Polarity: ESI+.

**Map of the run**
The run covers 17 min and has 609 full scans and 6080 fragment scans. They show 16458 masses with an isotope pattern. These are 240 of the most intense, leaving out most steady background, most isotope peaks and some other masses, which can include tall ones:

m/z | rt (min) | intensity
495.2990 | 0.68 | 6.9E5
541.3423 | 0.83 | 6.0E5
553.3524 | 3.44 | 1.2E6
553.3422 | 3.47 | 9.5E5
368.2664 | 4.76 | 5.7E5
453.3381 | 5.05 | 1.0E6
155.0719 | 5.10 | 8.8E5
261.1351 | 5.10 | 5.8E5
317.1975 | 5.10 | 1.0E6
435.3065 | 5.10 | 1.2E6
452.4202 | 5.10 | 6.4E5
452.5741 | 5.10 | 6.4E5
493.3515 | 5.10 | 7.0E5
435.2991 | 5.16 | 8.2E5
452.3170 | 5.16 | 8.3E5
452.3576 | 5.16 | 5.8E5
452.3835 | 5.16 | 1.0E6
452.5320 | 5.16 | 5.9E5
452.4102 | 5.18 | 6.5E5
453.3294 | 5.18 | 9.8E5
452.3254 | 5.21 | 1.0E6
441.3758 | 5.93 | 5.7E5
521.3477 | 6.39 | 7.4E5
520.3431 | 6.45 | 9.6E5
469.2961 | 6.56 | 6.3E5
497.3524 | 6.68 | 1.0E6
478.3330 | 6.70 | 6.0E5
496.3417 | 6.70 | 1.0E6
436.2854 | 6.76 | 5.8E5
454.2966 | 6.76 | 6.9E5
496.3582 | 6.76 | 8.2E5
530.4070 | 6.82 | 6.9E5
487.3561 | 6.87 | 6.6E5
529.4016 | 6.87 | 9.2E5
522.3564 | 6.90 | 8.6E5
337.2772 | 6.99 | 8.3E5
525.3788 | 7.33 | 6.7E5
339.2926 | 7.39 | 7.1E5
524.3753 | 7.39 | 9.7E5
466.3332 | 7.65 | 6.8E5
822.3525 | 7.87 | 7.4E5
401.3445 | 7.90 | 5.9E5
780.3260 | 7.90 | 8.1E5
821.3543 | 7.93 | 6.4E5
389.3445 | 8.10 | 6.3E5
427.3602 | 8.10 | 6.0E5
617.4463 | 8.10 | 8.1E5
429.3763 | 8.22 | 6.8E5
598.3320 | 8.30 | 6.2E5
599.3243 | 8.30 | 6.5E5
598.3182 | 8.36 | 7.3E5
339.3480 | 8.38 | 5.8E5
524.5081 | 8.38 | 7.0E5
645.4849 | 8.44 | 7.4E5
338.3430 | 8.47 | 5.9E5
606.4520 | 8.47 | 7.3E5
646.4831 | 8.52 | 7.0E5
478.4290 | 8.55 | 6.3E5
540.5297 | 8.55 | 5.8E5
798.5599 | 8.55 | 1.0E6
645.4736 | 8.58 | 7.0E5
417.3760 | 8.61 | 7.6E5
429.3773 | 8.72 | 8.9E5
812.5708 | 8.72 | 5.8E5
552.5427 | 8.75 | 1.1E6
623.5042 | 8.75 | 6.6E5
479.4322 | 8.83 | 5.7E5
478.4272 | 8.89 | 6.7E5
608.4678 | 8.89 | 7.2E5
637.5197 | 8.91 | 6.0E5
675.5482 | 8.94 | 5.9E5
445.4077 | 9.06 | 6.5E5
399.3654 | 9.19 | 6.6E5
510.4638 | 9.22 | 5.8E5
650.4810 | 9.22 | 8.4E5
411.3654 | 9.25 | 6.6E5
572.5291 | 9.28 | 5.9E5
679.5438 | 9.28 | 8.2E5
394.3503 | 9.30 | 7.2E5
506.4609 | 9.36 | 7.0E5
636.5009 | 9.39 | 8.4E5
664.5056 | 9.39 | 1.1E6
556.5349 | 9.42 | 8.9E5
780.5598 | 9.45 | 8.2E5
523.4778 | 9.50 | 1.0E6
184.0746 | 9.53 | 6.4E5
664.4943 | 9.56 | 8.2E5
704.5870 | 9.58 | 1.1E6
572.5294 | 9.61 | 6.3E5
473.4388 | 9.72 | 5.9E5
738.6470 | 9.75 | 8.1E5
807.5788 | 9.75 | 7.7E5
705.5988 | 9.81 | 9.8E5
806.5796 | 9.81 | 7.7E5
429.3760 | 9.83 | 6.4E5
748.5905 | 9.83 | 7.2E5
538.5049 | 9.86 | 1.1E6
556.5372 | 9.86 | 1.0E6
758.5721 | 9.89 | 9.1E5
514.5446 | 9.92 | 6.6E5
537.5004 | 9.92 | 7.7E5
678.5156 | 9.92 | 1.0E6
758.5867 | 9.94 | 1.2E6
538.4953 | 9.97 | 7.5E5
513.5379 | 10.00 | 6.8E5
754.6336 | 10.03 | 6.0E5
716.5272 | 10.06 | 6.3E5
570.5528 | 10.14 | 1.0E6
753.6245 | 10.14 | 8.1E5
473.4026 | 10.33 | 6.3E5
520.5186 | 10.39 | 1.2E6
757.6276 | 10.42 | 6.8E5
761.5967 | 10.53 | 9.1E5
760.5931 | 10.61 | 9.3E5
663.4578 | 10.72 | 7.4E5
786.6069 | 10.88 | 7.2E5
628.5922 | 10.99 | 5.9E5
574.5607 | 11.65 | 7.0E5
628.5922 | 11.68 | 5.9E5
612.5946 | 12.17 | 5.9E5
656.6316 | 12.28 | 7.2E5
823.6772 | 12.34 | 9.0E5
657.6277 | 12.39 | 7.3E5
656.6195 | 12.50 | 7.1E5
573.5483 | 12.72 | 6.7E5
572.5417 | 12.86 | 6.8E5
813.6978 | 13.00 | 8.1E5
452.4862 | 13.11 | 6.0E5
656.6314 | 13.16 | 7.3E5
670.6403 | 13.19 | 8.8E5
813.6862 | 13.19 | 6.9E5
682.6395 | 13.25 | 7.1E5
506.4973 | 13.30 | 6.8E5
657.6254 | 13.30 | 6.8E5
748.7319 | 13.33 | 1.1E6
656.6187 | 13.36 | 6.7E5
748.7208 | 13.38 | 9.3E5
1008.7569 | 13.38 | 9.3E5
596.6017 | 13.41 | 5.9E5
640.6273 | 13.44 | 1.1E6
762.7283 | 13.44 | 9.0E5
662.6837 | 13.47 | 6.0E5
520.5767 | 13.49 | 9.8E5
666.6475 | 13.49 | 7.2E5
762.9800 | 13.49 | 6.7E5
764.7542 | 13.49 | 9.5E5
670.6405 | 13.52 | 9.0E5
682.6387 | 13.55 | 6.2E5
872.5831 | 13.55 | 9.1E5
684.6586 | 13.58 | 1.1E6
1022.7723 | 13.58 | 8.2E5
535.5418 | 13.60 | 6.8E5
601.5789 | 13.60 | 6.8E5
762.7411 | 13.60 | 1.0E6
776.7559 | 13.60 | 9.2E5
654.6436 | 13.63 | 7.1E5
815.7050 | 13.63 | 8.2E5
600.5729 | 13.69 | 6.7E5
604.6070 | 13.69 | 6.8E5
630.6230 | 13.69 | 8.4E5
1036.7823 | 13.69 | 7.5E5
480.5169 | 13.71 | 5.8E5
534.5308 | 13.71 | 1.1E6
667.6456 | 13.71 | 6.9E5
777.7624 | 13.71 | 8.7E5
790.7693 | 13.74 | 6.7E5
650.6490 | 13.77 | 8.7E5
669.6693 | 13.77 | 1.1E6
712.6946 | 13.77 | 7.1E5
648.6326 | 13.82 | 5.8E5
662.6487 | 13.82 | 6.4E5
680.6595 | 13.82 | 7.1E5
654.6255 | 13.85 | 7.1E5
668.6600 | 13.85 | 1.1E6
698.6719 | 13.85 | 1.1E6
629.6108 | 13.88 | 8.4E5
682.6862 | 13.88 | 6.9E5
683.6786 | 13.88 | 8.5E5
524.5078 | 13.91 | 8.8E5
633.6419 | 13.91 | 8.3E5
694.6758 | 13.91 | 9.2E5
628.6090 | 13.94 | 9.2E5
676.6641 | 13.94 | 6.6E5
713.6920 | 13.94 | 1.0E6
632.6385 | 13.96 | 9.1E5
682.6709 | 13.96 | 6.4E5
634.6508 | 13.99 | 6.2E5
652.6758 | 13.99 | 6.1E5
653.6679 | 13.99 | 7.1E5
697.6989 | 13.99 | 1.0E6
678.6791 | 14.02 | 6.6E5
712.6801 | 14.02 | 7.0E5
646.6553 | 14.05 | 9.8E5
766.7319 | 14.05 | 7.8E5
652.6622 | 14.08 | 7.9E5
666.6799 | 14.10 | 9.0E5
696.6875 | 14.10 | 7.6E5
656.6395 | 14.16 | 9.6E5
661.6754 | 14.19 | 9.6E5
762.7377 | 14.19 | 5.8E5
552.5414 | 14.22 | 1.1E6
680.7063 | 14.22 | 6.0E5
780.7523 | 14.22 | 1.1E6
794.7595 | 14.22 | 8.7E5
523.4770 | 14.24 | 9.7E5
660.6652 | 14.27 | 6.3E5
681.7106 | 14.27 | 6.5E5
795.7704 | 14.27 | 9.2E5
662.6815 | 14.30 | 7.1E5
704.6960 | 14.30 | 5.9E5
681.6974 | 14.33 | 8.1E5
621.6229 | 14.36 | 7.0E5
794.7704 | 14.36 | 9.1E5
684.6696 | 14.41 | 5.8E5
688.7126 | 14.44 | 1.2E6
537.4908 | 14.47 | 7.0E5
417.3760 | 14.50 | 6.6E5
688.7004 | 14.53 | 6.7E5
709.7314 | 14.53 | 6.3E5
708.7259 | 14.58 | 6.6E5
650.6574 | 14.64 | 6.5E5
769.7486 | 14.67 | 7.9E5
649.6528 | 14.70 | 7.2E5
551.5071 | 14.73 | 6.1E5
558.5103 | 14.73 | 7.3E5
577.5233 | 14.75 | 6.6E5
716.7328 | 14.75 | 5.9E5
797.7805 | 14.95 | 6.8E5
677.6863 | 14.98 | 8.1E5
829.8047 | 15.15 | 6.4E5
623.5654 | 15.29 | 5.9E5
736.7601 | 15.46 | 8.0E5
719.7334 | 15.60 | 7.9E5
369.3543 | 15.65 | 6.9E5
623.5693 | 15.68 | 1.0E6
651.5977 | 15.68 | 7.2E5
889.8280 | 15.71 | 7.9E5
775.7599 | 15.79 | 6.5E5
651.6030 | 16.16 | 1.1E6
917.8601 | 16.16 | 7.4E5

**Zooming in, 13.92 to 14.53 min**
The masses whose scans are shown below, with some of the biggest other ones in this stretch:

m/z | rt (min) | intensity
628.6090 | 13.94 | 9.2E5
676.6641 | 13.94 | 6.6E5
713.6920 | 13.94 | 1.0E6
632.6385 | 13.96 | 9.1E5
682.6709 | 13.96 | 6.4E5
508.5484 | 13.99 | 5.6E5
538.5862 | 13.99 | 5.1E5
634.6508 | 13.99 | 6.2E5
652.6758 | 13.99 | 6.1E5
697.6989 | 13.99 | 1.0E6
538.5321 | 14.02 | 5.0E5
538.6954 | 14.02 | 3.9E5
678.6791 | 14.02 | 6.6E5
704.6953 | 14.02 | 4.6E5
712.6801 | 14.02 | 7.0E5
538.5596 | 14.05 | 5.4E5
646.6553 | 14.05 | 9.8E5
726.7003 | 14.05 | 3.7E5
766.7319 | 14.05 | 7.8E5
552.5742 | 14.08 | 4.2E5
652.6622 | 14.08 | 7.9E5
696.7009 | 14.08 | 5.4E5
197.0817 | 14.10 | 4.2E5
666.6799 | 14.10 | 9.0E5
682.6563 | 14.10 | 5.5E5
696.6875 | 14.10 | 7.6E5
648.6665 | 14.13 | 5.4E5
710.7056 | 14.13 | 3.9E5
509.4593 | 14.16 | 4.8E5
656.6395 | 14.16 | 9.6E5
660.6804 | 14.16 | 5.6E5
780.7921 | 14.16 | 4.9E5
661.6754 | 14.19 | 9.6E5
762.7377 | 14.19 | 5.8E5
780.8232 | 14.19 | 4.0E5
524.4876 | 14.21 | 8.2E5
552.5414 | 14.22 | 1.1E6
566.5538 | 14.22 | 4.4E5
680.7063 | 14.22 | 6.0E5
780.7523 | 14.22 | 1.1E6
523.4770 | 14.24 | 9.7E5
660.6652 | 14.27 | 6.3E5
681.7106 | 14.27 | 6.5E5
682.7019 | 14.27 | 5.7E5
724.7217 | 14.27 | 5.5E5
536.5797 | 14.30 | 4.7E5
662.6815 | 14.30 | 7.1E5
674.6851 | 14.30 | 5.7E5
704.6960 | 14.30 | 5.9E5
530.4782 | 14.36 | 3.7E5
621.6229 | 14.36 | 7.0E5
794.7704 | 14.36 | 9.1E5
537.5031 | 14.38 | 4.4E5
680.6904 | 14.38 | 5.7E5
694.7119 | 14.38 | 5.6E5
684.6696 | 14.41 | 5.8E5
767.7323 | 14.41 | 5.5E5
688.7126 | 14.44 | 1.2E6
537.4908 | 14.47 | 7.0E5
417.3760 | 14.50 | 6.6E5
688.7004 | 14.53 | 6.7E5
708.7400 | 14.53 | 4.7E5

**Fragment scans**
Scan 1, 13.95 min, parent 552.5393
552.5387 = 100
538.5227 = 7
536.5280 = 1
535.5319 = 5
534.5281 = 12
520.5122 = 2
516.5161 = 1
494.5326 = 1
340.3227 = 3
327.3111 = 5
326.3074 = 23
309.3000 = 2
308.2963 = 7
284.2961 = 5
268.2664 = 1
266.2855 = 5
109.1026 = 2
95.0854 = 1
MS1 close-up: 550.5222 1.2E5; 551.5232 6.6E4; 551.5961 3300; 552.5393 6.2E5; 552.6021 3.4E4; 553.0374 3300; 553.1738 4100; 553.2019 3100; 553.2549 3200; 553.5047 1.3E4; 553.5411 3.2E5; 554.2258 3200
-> Lipid Cer 35:0;O3 (C35H71NO4, [M+H-H2O]+); chains and positions are not fixed.
Peak assignments: m/z 552.5387 precursor | m/z 538.5227 C34H68NO3+ (CH2 lost) | m/z 534.5281 C35H68NO2+ (H2O lost) | m/z 520.5122 C34H66NO2+ (CH4O lost) | m/z 516.5161 C35H66NO+ (2 H2O lost) | m/z 494.5326 C33H68NO+ (C2H2O2 lost) | m/z 340.3227 C21H42NO2+ | m/z 326.3074 C20H40NO2+ | m/z 308.2963 C20H38NO+ | m/z 284.2961 C18H38NO+ | m/z 266.2855 C18H36N+ | m/z 109.1026 C8H13+ | m/z 95.0854 C7H11+

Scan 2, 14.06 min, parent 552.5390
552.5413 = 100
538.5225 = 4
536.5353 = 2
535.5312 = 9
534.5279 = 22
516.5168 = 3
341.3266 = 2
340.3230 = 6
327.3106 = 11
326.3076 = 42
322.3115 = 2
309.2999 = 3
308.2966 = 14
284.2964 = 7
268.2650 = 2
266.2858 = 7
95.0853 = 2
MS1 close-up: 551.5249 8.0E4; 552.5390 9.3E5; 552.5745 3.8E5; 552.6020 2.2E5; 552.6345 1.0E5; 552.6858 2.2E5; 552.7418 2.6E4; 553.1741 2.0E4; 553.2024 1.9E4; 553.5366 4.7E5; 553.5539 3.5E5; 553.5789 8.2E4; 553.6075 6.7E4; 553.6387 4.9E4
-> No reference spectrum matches. Tentative formulas, best first: C35H70NO3+ 0.97. Top candidate: [M+H]+ of C35H69NO3. If C35H70NO3+: fragments: 538.5225 C34H68NO3+, 534.5279 C35H68NO2+, 516.5168 C35H66NO+, 340.3230 C21H42NO2+, 326.3076 C20H40NO2+, 322.3115 C21H40NO+, 308.2966 C20H38NO+, 284.2964 C18H38NO+, 268.2650 C17H34NO+, 266.2858 C18H36N+, 95.0853 C7H11+. Mass differences fit H2O to 534.5279. The spectrum may be mixed.

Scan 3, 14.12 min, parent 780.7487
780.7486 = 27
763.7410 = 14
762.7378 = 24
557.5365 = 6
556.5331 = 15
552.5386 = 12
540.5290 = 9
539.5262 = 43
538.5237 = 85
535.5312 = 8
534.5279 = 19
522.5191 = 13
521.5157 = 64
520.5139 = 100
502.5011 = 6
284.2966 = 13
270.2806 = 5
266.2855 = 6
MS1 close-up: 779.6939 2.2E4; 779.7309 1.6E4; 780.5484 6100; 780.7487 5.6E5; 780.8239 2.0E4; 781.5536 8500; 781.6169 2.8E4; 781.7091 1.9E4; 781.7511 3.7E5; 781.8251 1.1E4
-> [M+H]+ of C49H97NO5; a weak lead is CCCCCCCCCCCCCCCC(O)C(CO)NC(=O)CC(CCCCCCCCCCCCC)OC(=O)CCCCCCCCCCCCCC or something close to it.
Possible structures for C49H97NO5 [M+H]+ (probability): CCCCCCCCCCCCCCCC(O)C(CO)NC(=O)CC(CCCCCCCCCCCCC)OC(=O)CCCCCCCCCCCCCC (0.47) | CCCCCCCCCCCCCCCC(O)C(CO)NC(=O)CCCCCCCCCCCCCCCOC(=O)CCCCCCCCCCCCCC (0.08) | other (0.45)
Peak assignments: m/z 780.7486 precursor | m/z 762.7378 C49H96NO4+ (H2O lost) | m/z 556.5331 C34H70NO4+ | m/z 552.5386 C35H70NO3+ | m/z 538.5237 C34H68NO3+ | m/z 534.5279 C35H68NO2+ | m/z 520.5139 C34H66NO2+ | m/z 284.2966 C18H38NO+ | m/z 270.2806 C17H36NO+ | m/z 266.2855 C18H36N+

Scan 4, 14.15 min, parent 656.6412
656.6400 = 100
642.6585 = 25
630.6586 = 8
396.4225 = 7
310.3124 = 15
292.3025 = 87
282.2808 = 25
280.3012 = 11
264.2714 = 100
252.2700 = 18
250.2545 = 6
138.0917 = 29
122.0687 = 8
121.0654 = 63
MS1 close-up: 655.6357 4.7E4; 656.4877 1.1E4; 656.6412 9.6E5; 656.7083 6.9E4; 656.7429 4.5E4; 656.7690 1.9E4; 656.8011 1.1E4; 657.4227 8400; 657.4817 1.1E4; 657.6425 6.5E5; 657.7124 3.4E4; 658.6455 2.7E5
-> Lipid: Cer 44:3;O2 (C44H83NO3, [M+H-H2O]+). Only the total of carbons and double bonds is known.
Peak assignments: m/z 656.6400 precursor | m/z 396.4225 C26H54NO+ | m/z 310.3124 C20H40NO+ | m/z 292.3025 C20H38N+ | m/z 282.2808 C18H36NO+ | m/z 280.3012 C19H38N+ | m/z 252.2700 C17H34N+ | m/z 250.2545 C17H32N+ | m/z 138.0917 C8H12NO+ | m/z 121.0654 C8H9O+

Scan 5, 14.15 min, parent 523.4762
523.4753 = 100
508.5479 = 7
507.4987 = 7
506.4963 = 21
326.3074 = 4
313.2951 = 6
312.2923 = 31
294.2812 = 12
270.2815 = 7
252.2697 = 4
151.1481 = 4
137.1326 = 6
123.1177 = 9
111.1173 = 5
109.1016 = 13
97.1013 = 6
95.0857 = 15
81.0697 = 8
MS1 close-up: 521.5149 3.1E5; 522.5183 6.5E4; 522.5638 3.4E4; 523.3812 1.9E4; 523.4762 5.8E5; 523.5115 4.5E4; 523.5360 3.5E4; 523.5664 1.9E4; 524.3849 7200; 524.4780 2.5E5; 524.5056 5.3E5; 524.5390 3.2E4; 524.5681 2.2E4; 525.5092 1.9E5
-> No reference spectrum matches. Formula: undetermined. Low-mass fragments fit 151.1481 C11H19+, 137.1326 C10H17+, 123.1177 C9H15+, 111.1173 C8H15+, 109.1016 C8H13+, 97.1013 C7H13+, 95.0857 C7H11+, 81.0697 C6H9+.

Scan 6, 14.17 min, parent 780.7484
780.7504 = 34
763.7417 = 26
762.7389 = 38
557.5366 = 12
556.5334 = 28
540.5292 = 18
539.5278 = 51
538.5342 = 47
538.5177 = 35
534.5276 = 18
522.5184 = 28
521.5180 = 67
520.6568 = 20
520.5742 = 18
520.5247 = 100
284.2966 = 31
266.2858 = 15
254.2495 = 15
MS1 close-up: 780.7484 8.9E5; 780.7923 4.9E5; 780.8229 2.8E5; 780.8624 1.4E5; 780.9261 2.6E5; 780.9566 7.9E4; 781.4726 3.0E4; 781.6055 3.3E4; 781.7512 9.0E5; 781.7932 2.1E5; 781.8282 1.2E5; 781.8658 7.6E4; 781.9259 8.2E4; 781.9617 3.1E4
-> [M+H]+ of C49H97NO5; a weak lead is CCCCCCCCCCCCCCCC(O)C(CO)NC(=O)CC(CCCCCCCCCCCCC)OC(=O)CCCCCCCCCCCCCC or something close to it. The spectrum may be mixed.
Possible structures for C49H97NO5 [M+H]+ (probability): CCCCCCCCCCCCCCCC(O)C(CO)NC(=O)CC(CCCCCCCCCCCCC)OC(=O)CCCCCCCCCCCCCC (0.41) | other (0.59)
Peak assignments: m/z 780.7504 precursor | m/z 762.7389 C49H96NO4+ (H2O lost) | m/z 556.5334 C34H70NO4+ | m/z 538.5177 C34H68NO3+ | m/z 534.5276 C35H68NO2+ | m/z 284.2966 C18H38NO+ | m/z 266.2858 C18H36N+ | m/z 254.2495 C16H32NO+

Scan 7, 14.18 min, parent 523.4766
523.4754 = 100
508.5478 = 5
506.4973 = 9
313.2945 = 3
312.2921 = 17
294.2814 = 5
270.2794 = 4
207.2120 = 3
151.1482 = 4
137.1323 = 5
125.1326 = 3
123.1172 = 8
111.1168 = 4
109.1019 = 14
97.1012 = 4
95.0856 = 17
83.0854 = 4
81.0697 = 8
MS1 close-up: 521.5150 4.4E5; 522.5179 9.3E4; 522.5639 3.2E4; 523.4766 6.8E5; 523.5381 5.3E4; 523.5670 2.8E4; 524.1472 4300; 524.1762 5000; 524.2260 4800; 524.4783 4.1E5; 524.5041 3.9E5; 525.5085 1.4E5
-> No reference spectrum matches. Formula: undetermined. Low-mass fragments fit 151.1482 C11H19+, 137.1323 C10H17+, 125.1326 C9H17+, 123.1172 C9H15+, 111.1168 C8H15+, 109.1019 C8H13+, 97.1012 C7H13+, 95.0856 C7H11+, 83.0854 C6H11+, 81.0697 C6H9+.

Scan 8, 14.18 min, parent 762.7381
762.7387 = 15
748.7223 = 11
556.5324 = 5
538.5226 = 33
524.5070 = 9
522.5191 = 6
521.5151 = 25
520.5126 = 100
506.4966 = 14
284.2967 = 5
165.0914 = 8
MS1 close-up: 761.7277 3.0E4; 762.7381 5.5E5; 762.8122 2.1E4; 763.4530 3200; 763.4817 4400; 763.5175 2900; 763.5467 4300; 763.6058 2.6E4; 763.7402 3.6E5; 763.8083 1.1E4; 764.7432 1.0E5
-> Appears at about the same time as scan 3, and the two masses fit one molecule, C49H97NO5, as [M+H]+ there and [M+H-H2O]+ here. [M+H-H2O]+ of C49H97NO5; a weak lead is CCCCCCCCCCCCCCCC(O)C(CO)NC(=O)CC(CCCCCCCCCCCCC)OC(=O)CCCCCCCCCCCCCC or something close to it. Likely class: Fatty Acyls. Another ion of the same compound would help confirm this.
Peak assignments: m/z 762.7387 precursor | m/z 748.7223 C48H94NO4+ (CH2 lost) | m/z 556.5324 C34H70NO4+ | m/z 538.5226 C34H68NO3+ | m/z 524.5070 C33H66NO3+ | m/z 520.5126 C34H66NO2+ | m/z 506.4966 C33H64NO2+ | m/z 284.2967 C18H38NO+ | m/z 165.0914 C10H13O2+

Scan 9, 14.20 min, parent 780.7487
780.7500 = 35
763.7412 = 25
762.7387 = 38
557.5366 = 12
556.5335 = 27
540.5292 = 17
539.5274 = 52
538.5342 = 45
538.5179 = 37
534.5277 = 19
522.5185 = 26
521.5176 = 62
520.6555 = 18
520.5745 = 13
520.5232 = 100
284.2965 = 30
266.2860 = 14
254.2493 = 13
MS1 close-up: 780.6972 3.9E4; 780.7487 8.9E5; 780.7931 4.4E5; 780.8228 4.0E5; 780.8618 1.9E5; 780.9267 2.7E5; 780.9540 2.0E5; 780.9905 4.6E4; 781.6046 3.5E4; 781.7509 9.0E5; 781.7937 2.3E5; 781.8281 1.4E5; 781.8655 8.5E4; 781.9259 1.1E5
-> [M+H]+ of C49H97NO5; a weak lead is CCCCCCCCCCCCCCCC(O)C(CO)NC(=O)CC(CCCCCCCCCCCCC)OC(=O)CCCCCCCCCCCCCC or something close to it. The spectrum may be mixed.
Possible structures for C49H97NO5 [M+H]+ (probability): CCCCCCCCCCCCCCCC(O)C(CO)NC(=O)CC(CCCCCCCCCCCCC)OC(=O)CCCCCCCCCCCCCC (0.41) | other (0.59)
Peak assignments: m/z 780.7500 precursor | m/z 762.7387 C49H96NO4+ (H2O lost) | m/z 556.5335 C34H70NO4+ | m/z 538.5179 C34H68NO3+ | m/z 534.5277 C35H68NO2+ | m/z 284.2965 C18H38NO+ | m/z 266.2860 C18H36N+ | m/z 254.2493 C16H32NO+

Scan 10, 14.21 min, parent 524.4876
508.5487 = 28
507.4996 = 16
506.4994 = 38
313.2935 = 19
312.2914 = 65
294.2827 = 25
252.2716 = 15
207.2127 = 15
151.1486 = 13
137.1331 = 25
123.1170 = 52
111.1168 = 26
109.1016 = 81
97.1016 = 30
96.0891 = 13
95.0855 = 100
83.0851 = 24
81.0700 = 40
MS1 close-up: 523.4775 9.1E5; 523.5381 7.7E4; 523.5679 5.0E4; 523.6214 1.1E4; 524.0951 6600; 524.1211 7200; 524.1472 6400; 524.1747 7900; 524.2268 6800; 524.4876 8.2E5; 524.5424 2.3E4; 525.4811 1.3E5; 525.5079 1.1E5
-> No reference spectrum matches. Formula: undetermined. Low-mass fragments fit 151.1486 C11H19+, 137.1331 C10H17+, 123.1170 C9H15+, 111.1168 C8H15+, 109.1016 C8H13+, 97.1016 C7H13+, 95.0855 C7H11+, 83.0851 C6H11+, 81.0700 C6H9+.

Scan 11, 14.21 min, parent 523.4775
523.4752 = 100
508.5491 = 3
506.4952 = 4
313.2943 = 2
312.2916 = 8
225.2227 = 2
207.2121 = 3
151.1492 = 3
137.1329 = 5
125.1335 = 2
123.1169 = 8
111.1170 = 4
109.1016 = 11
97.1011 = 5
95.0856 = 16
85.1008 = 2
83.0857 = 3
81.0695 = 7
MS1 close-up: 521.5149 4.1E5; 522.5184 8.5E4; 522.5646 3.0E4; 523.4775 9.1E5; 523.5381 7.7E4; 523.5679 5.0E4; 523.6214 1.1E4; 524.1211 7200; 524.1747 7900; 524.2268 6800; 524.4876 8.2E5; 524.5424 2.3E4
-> Best ion formula, uncertain: C33H63O4+. A better scan would help confirm this.
Peak assignments: m/z 523.4752 precursor | m/z 225.2227 C15H29O+ | m/z 207.2121 C15H27+ | m/z 151.1492 C11H19+ | m/z 137.1329 C10H17+ | m/z 125.1335 C9H17+ | m/z 123.1169 C9H15+ | m/z 111.1170 C8H15+ | m/z 109.1016 C8H13+ | m/z 97.1011 C7H13+ | m/z 95.0856 C7H11+ | m/z 85.1008 C6H13+ | m/z 83.0857 C6H11+ | m/z 81.0695 C6H9+

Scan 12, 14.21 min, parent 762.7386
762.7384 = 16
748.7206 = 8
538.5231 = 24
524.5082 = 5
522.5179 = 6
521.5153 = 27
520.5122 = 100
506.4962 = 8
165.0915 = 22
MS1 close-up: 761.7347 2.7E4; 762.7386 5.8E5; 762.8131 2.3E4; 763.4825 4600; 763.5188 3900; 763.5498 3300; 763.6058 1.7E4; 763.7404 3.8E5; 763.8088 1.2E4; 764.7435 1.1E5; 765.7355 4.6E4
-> Elutes with scan 3, and together they fit one molecule, C49H97NO5, as [M+H]+ there and [M+H-H2O]+ here. The ion is then C49H96NO4+.
Peak assignments: m/z 762.7384 precursor | m/z 748.7206 C48H94NO4+ (CH2 lost) | m/z 538.5231 C34H68NO3+ | m/z 524.5082 C33H66NO3+ | m/z 520.5122 C34H66NO2+ | m/z 506.4962 C33H64NO2+ | m/z 165.0915 C10H13O2+

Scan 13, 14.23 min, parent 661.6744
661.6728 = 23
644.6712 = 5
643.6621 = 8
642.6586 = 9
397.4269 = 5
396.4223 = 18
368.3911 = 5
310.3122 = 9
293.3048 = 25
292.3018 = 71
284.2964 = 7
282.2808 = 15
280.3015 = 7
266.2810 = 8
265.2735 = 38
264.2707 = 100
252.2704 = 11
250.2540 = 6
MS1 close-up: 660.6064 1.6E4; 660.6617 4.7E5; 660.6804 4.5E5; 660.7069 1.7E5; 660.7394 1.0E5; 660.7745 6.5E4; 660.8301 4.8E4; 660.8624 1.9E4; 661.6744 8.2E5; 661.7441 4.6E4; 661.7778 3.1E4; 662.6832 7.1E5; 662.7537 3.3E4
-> Likely the lipid Cer 44:1;O2 (C44H87NO3, [M+H-H2O]+). What was isolated is the M+1 isotope of that ion.

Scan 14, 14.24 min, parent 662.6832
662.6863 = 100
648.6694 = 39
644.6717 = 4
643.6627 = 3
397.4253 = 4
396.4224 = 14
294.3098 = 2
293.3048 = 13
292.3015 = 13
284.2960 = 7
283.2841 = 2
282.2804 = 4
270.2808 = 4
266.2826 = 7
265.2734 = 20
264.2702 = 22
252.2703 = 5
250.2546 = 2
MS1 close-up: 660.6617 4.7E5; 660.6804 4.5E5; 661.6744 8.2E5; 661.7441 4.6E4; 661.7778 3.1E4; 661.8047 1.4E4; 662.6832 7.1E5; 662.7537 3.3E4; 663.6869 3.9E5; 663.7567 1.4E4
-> Best ion formula, uncertain: C44H88NO2+.
Peak assignments: m/z 662.6863 precursor | m/z 648.6694 C43H86NO2+ (CH2 lost) | m/z 644.6717 C44H86NO+ (H2O lost) | m/z 396.4224 C26H54NO+ | m/z 292.3015 C20H38N+ | m/z 284.2960 C18H38NO+ | m/z 282.2804 C18H36NO+ | m/z 270.2808 C17H36NO+ | m/z 264.2702 C18H34N+ | m/z 252.2703 C17H34N+ | m/z 250.2546 C17H32N+

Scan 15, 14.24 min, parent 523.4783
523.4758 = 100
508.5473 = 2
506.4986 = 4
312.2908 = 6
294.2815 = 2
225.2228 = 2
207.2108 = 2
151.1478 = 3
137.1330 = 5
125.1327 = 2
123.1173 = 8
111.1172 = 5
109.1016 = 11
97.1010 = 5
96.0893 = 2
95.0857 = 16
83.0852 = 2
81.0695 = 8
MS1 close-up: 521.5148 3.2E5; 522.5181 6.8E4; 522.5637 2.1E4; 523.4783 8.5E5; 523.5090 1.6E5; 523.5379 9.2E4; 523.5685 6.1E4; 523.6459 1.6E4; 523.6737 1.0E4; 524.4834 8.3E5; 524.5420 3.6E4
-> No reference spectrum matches. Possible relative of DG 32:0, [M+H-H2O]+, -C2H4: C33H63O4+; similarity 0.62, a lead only. Formula: undetermined. Low-mass fragments fit 137.1330 C10H17+, 125.1327 C9H17+, 123.1173 C9H15+, 111.1172 C8H15+, 109.1016 C8H13+, 97.1010 C7H13+, 95.0857 C7H11+, 83.0852 C6H11+, 81.0695 C6H9+.

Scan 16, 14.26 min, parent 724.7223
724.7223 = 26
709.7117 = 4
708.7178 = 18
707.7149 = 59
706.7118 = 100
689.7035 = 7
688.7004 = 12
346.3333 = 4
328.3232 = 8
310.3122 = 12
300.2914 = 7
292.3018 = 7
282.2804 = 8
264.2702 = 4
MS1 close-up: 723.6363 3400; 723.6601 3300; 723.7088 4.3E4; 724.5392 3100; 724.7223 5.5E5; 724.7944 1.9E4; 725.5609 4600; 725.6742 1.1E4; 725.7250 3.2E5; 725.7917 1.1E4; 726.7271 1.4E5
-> C46H94NO4+; most likely C46H93NO4 as [M+H]+. No structure assigned.
Peak assignments: m/z 724.7223 precursor | m/z 706.7118 C46H92NO3+ (H2O lost) | m/z 688.7004 C46H90NO2+ (2 H2O lost) | m/z 346.3333 C20H44NO3+ | m/z 328.3232 C20H42NO2+ | m/z 310.3122 C20H40NO+ | m/z 300.2914 C18H38NO2+ | m/z 292.3018 C20H38N+ | m/z 282.2804 C18H36NO+ | m/z 264.2702 C18H34N+

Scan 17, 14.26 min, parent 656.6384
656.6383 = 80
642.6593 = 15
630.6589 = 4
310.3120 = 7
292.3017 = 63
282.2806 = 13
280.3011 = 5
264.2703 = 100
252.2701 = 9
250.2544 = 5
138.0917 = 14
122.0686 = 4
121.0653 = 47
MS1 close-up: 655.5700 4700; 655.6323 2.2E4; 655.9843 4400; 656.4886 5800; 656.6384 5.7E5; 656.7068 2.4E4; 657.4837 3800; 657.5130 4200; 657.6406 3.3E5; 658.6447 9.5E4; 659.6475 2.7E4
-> Lipid: Cer 44:3;O2 (C44H83NO3, [M+H-H2O]+).
Peak assignments: m/z 656.6383 precursor | m/z 310.3120 C20H40NO+ | m/z 292.3017 C20H38N+ | m/z 282.2806 C18H36NO+ | m/z 280.3011 C19H38N+ | m/z 264.2703 C18H34N+ | m/z 252.2701 C17H34N+ | m/z 250.2544 C17H32N+ | m/z 138.0917 C8H12NO+ | m/z 121.0653 C8H9O+

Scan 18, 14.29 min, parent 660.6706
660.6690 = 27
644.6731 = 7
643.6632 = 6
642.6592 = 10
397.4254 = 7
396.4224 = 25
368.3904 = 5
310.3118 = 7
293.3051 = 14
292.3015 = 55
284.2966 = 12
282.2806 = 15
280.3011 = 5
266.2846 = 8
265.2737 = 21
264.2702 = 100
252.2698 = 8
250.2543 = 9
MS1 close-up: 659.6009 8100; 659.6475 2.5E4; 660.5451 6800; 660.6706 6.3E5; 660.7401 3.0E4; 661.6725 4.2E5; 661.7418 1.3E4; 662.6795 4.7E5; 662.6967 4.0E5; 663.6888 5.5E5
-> Lipid: Cer 44:1;O2 (C44H87NO3, [M+H-H2O]+).
Peak assignments: m/z 660.6690 precursor | m/z 642.6592 C44H84NO+ (H2O lost) | m/z 396.4224 C26H54NO+ | m/z 368.3904 C24H50NO+ | m/z 310.3118 C20H40NO+ | m/z 292.3015 C20H38N+ | m/z 284.2966 C18H38NO+ | m/z 282.2806 C18H36NO+ | m/z 280.3011 C19H38N+ | m/z 266.2846 C18H36N+ | m/z 264.2702 C18H34N+ | m/z 252.2698 C17H34N+ | m/z 250.2543 C17H32N+

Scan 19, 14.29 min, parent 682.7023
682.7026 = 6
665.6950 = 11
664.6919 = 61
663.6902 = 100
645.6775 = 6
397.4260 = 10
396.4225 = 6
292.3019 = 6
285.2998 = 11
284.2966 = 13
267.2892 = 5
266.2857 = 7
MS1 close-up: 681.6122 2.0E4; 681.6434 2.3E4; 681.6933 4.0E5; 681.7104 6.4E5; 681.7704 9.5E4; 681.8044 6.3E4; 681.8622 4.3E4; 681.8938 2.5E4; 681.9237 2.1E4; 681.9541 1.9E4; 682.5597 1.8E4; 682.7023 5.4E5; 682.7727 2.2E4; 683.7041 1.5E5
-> Likely the lipid Cer 44:0;O2 (C44H89NO3, [M+H]+). What was isolated is the M+2 isotope of that ion.

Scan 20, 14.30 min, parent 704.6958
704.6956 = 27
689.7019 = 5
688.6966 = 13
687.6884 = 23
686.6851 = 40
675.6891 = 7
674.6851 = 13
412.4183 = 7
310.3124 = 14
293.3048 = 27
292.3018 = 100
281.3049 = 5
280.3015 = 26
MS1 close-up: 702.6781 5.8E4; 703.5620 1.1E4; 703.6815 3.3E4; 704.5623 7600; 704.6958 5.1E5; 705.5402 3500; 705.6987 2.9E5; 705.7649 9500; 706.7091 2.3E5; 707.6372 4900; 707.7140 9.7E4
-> Tentatively the lipid Cer 46:2;O2 (C46H89NO3, [M+H]+).
Peak assignments: m/z 704.6956 precursor | m/z 686.6851 C46H88NO2+ (H2O lost) | m/z 674.6851 C45H88NO2+ (CH2O lost) | m/z 412.4183 C26H54NO2+ | m/z 310.3124 C20H40NO+ | m/z 292.3018 C20H38N+ | m/z 280.3015 C19H38N+

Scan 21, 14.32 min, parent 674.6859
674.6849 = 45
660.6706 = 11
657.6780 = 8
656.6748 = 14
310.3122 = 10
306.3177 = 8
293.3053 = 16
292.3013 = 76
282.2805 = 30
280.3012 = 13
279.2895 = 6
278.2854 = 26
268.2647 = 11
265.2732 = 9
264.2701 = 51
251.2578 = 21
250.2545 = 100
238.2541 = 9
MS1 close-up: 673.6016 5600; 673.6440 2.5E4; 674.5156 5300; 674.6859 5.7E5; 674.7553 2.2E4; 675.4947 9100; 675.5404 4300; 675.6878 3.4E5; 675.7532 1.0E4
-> Appears at about the same time as scan 20, whose fragments include this mass, so it may be a piece formed before the scan. Going by this scan only: Lipid: Cer 45:1;O2 (C45H89NO3, [M+H-H2O]+).
Peak assignments: m/z 674.6849 precursor | m/z 660.6706 C44H86NO2+ (CH2 lost) | m/z 656.6748 C45H86NO+ (H2O lost) | m/z 310.3122 C20H40NO+ | m/z 306.3177 C21H40N+ | m/z 292.3013 C20H38N+ | m/z 282.2805 C18H36NO+ | m/z 280.3012 C19H38N+ | m/z 278.2854 C19H36N+ | m/z 268.2647 C17H34NO+ | m/z 264.2701 C18H34N+ | m/z 250.2545 C17H32N+ | m/z 238.2541 C16H32N+

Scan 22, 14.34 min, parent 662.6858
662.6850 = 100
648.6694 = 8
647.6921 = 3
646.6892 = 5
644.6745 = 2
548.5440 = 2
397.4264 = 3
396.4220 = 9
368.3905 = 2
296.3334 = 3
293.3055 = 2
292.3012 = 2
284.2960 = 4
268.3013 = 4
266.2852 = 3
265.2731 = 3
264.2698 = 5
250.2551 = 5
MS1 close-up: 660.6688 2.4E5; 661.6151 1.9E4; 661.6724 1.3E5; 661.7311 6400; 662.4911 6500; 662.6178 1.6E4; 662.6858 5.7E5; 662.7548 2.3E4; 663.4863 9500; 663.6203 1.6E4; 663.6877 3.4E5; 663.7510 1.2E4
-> Best ion formula, uncertain: C44H88NO2+.
Peak assignments: m/z 662.6850 precursor | m/z 648.6694 C43H86NO2+ (CH2 lost) | m/z 644.6745 C44H86NO+ (H2O lost) | m/z 548.5440 C36H70NO2+ | m/z 396.4220 C26H54NO+ | m/z 368.3905 C24H50NO+ | m/z 296.3334 C20H42N+ | m/z 292.3012 C20H38N+ | m/z 284.2960 C18H38NO+ | m/z 268.3013 C18H38N+ | m/z 266.2852 C18H36N+ | m/z 264.2698 C18H34N+ | m/z 250.2551 C17H32N+

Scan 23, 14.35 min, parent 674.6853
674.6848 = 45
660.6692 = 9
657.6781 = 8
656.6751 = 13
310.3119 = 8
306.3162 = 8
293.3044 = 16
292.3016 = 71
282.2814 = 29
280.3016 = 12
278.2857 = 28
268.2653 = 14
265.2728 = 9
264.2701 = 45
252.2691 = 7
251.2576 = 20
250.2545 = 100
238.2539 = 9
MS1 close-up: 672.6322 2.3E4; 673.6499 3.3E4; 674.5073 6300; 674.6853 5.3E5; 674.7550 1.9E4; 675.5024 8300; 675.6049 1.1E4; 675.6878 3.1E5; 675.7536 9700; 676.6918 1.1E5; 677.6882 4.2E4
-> Elutes with scan 20, whose fragments include this mass, so it may be a piece broken off in the ion source. Without that clue: Lipid: Cer 45:1;O2 (C45H89NO3, [M+H-H2O]+). Only the total of carbons and double bonds is known.
Peak assignments: m/z 674.6848 precursor | m/z 660.6692 C44H86NO2+ (CH2 lost) | m/z 656.6751 C45H86NO+ (H2O lost) | m/z 310.3119 C20H40NO+ | m/z 306.3162 C21H40N+ | m/z 292.3016 C20H38N+ | m/z 282.2814 C18H36NO+ | m/z 280.3016 C19H38N+ | m/z 278.2857 C19H36N+ | m/z 268.2653 C17H34NO+ | m/z 264.2701 C18H34N+ | m/z 252.2691 C17H34N+ | m/z 250.2545 C17H32N+ | m/z 238.2539 C16H32N+

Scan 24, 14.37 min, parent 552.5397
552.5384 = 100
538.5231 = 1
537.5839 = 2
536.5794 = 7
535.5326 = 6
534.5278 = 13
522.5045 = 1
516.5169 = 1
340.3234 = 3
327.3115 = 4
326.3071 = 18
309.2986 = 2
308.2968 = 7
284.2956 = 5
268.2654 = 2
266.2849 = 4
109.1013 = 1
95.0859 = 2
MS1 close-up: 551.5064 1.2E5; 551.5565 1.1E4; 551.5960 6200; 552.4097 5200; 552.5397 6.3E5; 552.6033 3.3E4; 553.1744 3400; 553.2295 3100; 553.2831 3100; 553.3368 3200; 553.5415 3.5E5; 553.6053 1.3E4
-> This mass peaks at the same time as that of scan 3, whose fragments include this mass, so it may be a piece broken off in the ion source. Without that clue: Lipid Cer 35:0;O3 (C35H71NO4, [M+H-H2O]+); chains and positions are not fixed.
Peak assignments: m/z 552.5384 precursor | m/z 538.5231 C34H68NO3+ (CH2 lost) | m/z 534.5278 C35H68NO2+ (H2O lost) | m/z 516.5169 C35H66NO+ (2 H2O lost) | m/z 340.3234 C21H42NO2+ | m/z 326.3071 C20H40NO2+ | m/z 308.2968 C20H38NO+ | m/z 284.2956 C18H38NO+ | m/z 268.2654 C17H34NO+ | m/z 266.2849 C18H36N+ | m/z 109.1013 C8H13+ | m/z 95.0859 C7H11+

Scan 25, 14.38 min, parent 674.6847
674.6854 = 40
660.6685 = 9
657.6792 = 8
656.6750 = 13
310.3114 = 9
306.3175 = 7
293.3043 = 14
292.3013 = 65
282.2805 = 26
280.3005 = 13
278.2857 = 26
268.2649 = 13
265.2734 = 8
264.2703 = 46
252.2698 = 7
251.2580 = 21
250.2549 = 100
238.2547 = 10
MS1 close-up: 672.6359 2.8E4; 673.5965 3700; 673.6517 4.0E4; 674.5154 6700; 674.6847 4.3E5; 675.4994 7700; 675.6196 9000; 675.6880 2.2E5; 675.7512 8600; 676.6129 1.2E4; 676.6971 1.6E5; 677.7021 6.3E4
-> Elutes with scan 20, which has this ion among its fragments, so it may be a piece formed before the scan. From this scan alone: Fragments are those of a ceramide. Mass fits Cer 45:1;O2, C45H89NO3, as [M+H-H2O]+. Only the total of carbons and double bonds is known.
Peak assignments: m/z 674.6854 precursor | m/z 660.6685 C44H86NO2+ (CH2 lost) | m/z 656.6750 C45H86NO+ (H2O lost) | m/z 310.3114 C20H40NO+ | m/z 306.3175 C21H40N+ | m/z 292.3013 C20H38N+ | m/z 282.2805 C18H36NO+ | m/z 280.3005 C19H38N+ | m/z 278.2857 C19H36N+ | m/z 268.2649 C17H34NO+ | m/z 264.2703 C18H34N+ | m/z 252.2698 C17H34N+ | m/z 250.2549 C17H32N+ | m/z 238.2547 C16H32N+

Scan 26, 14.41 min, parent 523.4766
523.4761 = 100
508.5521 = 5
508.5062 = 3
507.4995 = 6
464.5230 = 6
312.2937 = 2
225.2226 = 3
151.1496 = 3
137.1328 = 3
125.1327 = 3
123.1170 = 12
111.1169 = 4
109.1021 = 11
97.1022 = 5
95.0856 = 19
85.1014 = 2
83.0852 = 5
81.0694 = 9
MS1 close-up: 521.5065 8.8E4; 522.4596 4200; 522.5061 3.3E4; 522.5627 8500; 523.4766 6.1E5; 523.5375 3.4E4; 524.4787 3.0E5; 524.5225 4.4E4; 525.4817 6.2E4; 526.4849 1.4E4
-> Best ion formula, uncertain: C33H63O4+.
Peak assignments: m/z 523.4761 precursor | m/z 225.2226 C15H29O+ | m/z 151.1496 C11H19+ | m/z 137.1328 C10H17+ | m/z 125.1327 C9H17+ | m/z 123.1170 C9H15+ | m/z 111.1169 C8H15+ | m/z 109.1021 C8H13+ | m/z 97.1022 C7H13+ | m/z 95.0856 C7H11+ | m/z 85.1014 C6H13+ | m/z 83.0852 C6H11+ | m/z 81.0694 C6H9+

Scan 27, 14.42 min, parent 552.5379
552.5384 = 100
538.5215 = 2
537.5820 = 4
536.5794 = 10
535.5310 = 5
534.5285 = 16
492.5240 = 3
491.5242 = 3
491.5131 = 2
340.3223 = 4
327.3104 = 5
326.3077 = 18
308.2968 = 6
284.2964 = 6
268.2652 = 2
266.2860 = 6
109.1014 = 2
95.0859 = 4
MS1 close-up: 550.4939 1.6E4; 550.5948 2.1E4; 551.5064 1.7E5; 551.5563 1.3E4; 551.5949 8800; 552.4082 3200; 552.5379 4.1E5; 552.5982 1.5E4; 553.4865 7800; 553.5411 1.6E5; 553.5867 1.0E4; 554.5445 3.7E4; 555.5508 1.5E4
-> This mass peaks at the same time as that of scan 3, whose fragments include this mass, so it may be a piece formed before the scan. From this scan alone: The ion is C35H70NO3+.
Peak assignments: m/z 552.5384 precursor | m/z 538.5215 C34H68NO3+ (CH2 lost) | m/z 534.5285 C35H68NO2+ (H2O lost) | m/z 340.3223 C21H42NO2+ | m/z 326.3077 C20H40NO2+ | m/z 308.2968 C20H38NO+ | m/z 284.2964 C18H38NO+ | m/z 268.2652 C17H34NO+ | m/z 266.2860 C18H36N+ | m/z 109.1014 C8H13+ | m/z 95.0859 C7H11+

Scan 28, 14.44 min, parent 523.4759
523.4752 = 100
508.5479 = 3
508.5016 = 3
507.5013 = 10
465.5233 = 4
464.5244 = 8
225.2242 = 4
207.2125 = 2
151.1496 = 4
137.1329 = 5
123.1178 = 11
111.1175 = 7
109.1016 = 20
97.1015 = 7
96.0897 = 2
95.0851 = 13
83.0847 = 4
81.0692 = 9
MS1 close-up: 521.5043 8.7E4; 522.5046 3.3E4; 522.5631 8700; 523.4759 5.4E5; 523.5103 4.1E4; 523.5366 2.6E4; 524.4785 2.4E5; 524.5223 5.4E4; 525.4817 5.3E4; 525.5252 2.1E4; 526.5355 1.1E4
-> Best ion formula, uncertain: C33H63O4+.
Peak assignments: m/z 523.4752 precursor | m/z 207.2125 C15H27+ | m/z 151.1496 C11H19+ | m/z 137.1329 C10H17+ | m/z 123.1178 C9H15+ | m/z 111.1175 C8H15+ | m/z 109.1016 C8H13+ | m/z 97.1015 C7H13+ | m/z 95.0851 C7H11+ | m/z 81.0692 C6H9+

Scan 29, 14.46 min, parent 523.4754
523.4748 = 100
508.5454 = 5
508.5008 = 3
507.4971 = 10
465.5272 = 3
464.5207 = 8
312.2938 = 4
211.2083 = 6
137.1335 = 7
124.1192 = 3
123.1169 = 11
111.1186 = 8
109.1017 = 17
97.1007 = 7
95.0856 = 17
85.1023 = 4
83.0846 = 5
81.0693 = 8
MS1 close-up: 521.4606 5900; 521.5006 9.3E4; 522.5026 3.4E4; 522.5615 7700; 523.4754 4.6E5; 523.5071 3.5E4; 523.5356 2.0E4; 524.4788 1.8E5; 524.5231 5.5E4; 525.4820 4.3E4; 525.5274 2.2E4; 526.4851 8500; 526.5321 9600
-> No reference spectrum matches. Tentative formulas, best first: C33H63O4+ 0.62. Top candidate: [M+H]+ of C33H62O4. If C33H63O4+: assigned product ions: 137.1335 C10H17+, 123.1169 C9H15+, 109.1017 C8H13+, 97.1007 C7H13+, 95.0856 C7H11+, 85.1023 C6H13+, 81.0693 C6H9+.

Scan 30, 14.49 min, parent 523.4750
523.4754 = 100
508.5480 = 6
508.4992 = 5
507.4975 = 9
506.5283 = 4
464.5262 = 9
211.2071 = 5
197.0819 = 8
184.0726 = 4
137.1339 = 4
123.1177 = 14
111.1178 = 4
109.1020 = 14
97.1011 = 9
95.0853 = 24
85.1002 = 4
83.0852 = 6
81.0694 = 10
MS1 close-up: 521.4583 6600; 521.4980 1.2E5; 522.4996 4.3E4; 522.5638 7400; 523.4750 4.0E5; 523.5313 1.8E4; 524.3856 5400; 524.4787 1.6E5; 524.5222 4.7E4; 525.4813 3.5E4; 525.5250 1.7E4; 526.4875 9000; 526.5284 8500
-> Best ion formula, uncertain: C33H63O4+.
Peak assignments: m/z 523.4754 precursor | m/z 211.2071 C14H27O+ | m/z 137.1339 C10H17+ | m/z 123.1177 C9H15+ | m/z 111.1178 C8H15+ | m/z 109.1020 C8H13+ | m/z 97.1011 C7H13+ | m/z 95.0853 C7H11+ | m/z 83.0852 C6H11+ | m/z 81.0694 C6H9+

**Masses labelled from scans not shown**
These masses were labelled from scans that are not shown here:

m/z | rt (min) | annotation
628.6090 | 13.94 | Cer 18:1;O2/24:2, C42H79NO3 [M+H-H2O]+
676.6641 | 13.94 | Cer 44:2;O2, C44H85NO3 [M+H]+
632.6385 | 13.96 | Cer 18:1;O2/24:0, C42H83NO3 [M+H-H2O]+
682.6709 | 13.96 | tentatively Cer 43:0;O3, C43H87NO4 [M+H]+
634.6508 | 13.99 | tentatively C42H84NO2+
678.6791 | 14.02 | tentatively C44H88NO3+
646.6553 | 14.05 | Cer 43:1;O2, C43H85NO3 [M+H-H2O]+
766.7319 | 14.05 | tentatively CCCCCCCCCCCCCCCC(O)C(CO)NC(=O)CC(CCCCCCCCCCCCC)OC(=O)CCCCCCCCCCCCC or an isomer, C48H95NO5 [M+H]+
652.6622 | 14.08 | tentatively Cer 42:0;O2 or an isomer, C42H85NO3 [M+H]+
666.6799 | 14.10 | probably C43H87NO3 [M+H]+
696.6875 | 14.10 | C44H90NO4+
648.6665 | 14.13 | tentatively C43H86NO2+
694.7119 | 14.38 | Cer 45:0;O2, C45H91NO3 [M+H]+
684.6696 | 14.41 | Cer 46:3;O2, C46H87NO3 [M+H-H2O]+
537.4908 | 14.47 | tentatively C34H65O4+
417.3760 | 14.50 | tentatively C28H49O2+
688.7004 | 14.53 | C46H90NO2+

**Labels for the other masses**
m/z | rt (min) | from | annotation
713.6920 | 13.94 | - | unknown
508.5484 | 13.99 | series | probably a PEG-type polymer or detergent, in a series with steps of C2H4O
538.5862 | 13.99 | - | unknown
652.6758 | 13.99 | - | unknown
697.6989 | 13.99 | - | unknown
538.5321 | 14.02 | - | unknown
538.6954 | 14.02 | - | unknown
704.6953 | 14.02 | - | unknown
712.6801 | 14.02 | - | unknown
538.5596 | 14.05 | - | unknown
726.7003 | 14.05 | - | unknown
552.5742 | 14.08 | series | probably a PEG-type polymer or detergent, in a series with steps of C2H4O
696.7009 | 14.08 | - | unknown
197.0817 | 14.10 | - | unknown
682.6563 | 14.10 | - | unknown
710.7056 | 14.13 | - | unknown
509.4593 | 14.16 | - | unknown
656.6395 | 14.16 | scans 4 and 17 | Cer 44:3;O2, C44H83NO3 [M+H-H2O]+
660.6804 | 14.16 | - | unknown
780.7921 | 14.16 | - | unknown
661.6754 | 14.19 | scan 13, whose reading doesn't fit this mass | unknown
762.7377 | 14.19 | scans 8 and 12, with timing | probably [M+H-H2O]+ of the molecule that gives 780.7523 (C49H97NO5)
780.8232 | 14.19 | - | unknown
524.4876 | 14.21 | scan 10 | unknown
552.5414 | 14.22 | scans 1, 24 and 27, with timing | Cer 35:0;O3, C35H71NO4 [M+H-H2O]+, though it may just be an in-source fragment of the molecule that gives 780.7523 (C49H97NO5)
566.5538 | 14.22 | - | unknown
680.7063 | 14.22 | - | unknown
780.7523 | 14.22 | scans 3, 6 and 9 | tentatively CCCCCCCCCCCCCCCC(O)C(CO)NC(=O)CC(CCCCCCCCCCCCC)OC(=O)CCCCCCCCCCCCCC or an isomer, C49H97NO5 [M+H]+
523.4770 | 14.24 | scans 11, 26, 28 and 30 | tentatively C33H63O4+
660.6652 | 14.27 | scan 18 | Cer 44:1;O2, C44H87NO3 [M+H-H2O]+
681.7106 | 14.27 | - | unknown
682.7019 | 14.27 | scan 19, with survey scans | probably an isotope peak of 680.7063
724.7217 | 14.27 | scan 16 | probably C46H93NO4 [M+H]+
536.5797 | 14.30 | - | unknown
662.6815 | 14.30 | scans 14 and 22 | tentatively C44H88NO2+
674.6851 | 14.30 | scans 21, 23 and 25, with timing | Cer 45:1;O2, C45H89NO3 [M+H-H2O]+, though it may just be an in-source fragment of the molecule that gives 704.6960 (tentatively Cer 46:2;O2)
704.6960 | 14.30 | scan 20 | tentatively Cer 46:2;O2, C46H89NO3 [M+H]+
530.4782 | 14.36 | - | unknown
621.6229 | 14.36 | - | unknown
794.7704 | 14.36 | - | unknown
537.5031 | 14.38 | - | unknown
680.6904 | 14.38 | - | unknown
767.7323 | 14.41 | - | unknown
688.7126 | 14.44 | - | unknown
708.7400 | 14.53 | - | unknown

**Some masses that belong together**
- At 14.22 min, 2 masses probably come from one molecule, tentatively CCCCCCCCCCCCCCCC(O)C(CO)NC(=O)CC(CCCCCCCCCCCCC)OC(=O)CCCCCCCCCCCCCC or an isomer (C49H97NO5): 780.7523 [M+H]+ and 762.7377 [M+H-H2O]+.